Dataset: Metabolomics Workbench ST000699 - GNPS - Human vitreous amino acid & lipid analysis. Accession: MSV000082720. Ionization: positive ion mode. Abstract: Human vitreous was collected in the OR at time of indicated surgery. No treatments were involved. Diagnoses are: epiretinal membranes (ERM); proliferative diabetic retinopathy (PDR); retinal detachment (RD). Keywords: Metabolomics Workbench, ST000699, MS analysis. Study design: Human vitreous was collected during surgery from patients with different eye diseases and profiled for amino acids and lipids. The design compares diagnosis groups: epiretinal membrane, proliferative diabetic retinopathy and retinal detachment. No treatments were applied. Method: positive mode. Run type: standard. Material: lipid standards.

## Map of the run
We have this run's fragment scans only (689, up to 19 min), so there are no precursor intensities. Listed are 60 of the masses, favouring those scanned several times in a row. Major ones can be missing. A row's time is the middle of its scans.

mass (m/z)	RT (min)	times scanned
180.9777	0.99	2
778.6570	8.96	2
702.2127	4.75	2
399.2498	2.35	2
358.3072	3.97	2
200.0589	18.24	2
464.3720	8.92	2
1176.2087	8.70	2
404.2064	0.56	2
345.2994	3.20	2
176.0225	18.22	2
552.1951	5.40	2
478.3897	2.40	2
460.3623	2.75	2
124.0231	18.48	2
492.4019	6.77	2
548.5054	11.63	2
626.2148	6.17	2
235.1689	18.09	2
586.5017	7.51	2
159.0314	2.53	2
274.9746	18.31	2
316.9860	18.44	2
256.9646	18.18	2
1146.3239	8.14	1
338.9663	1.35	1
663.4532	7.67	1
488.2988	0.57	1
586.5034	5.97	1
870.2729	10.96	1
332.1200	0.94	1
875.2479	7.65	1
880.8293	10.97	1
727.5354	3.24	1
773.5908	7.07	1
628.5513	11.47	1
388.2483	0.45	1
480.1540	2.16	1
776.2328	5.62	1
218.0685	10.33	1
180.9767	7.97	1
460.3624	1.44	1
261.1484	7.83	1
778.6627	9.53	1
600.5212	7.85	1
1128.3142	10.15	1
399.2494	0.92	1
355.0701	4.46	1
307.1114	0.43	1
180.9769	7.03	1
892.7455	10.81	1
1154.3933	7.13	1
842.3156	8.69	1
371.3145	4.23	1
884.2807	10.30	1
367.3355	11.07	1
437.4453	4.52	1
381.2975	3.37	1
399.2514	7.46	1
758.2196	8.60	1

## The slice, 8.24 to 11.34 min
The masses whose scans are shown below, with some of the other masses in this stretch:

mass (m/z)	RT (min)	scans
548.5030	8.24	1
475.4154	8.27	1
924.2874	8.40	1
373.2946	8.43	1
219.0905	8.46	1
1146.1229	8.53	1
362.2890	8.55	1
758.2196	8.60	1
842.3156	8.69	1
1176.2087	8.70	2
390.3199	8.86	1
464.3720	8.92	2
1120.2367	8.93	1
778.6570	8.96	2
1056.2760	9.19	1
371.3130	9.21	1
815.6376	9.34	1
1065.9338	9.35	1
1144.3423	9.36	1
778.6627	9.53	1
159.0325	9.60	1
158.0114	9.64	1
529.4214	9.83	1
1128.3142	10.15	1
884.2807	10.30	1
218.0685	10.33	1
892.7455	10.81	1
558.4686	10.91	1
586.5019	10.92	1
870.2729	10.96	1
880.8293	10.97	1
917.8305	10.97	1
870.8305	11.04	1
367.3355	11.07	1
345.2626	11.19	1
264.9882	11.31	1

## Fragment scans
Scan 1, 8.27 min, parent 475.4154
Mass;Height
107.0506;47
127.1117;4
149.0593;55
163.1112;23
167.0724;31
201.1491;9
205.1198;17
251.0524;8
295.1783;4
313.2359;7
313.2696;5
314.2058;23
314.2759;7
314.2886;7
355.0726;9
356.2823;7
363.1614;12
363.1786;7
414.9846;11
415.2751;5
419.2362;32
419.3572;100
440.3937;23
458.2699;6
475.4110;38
Best ion formula, uncertain: C31H55O3+. A better scan would help confirm this. Some main peaks are unassigned, so the spectrum may be mixed.

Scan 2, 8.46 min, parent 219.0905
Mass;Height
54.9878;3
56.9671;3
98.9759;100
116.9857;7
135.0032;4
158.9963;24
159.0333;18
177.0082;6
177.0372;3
Likely metal adduct ion.

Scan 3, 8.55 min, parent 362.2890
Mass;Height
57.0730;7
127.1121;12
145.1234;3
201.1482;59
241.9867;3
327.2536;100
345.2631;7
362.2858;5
C19H40NO5+; most likely C19H36O5 as [M+NH4]+. No structure assigned. Likely class: Glycerolipids.
Peaks: m/z 345.2631 C19H37O5+ (loss of NH3) | m/z 327.2536 C19H35O4+ (loss of H2O + NH3) | m/z 201.1482 C11H21O3+ | m/z 127.1121 C8H15O+

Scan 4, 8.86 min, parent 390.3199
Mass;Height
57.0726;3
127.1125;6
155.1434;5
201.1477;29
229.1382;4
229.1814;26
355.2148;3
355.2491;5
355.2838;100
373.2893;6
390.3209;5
Best ion formula, uncertain: C21H44NO5+.
Peaks: m/z 390.3209 precursor | m/z 355.2838 C21H39O4+ (loss of H2O + NH3) | m/z 229.1814 C13H25O3+ | m/z 201.1477 C11H21O3+ | m/z 155.1434 C10H19O+ | m/z 127.1125 C8H15O+

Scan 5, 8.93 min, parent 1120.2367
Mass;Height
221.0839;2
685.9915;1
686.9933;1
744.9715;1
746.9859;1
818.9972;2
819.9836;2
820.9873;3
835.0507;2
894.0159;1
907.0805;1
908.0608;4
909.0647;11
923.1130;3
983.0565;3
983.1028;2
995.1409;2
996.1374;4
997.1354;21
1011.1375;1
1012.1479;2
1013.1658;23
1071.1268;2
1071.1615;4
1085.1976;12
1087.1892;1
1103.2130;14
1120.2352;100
Losses from the precursor: NH3 to 1103.2130, H2O + NH3 to 1085.1976. No formula scored well. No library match.

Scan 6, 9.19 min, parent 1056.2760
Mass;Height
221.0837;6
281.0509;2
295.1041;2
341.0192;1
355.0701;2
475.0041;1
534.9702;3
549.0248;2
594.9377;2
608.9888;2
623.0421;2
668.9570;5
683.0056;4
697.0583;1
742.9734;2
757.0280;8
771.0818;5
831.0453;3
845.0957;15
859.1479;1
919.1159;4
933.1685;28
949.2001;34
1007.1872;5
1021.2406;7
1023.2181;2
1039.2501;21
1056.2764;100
Losses from the precursor: NH3 to 1039.2501, H2O + NH3 to 1021.2406. No formula scored well. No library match.

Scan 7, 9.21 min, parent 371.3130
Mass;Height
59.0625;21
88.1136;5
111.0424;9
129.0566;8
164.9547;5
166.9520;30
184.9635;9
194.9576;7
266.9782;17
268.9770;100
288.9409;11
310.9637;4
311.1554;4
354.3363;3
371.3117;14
Best ion formula, uncertain: C22H43O4+. The call may need more than this one scan. Some main peaks are unassigned, so the spectrum may be mixed.

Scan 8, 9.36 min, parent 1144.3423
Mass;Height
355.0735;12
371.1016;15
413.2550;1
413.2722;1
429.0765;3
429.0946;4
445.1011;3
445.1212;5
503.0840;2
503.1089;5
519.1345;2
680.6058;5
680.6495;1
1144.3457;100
Likely siloxane background ion.

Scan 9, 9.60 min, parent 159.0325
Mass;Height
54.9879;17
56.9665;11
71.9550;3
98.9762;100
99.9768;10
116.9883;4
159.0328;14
Likely inorganic or metal-containing ion.

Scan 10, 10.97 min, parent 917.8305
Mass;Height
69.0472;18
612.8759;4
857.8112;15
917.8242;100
Best ion formula, uncertain: C58H110NO6+. What was isolated is the M+1 isotope of that ion.

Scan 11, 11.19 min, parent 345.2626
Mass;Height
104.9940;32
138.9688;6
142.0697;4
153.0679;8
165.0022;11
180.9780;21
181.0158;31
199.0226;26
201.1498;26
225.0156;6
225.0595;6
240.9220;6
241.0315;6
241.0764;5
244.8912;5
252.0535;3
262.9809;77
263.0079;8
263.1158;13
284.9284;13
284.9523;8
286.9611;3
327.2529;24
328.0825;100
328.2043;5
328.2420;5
Best ion formula, uncertain: C19H37O5+. Some main peaks are unassigned, so the spectrum may be mixed.

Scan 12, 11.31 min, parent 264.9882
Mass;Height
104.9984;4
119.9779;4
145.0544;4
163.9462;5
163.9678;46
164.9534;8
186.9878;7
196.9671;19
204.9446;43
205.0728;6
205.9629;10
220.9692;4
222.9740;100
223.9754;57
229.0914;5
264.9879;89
Likely inorganic or metal-containing ion.

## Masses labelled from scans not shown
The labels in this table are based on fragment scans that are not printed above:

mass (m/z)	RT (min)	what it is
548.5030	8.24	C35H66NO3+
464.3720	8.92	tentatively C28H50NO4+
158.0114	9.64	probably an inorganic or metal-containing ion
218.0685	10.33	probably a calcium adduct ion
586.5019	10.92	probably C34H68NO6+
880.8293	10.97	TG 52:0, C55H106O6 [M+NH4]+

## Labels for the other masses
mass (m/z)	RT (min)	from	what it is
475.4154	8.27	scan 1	tentatively C31H55O3+ (the spectrum may be mixed)
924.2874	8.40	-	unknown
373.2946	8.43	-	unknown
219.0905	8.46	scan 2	probably a metal adduct ion
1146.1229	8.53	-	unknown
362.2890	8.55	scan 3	probably C19H36O5 [M+NH4]+
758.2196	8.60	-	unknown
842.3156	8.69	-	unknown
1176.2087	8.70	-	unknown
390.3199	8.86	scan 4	tentatively C21H44NO5+
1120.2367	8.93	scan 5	unknown
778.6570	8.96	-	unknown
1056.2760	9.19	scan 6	unknown
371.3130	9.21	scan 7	tentatively C22H43O4+ (the spectrum may be mixed)
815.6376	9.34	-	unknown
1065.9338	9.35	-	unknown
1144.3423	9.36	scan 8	probably a siloxane background ion
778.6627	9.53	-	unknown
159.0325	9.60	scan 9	probably an inorganic or metal-containing ion
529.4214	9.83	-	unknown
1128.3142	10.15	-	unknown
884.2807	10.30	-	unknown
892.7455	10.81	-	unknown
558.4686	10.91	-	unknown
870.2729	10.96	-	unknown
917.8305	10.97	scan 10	perhaps an isotope peak of C58H110NO6+
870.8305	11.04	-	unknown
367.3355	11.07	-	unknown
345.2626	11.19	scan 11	tentatively C19H37O5+ (the spectrum may be mixed)
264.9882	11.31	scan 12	probably an inorganic or metal-containing ion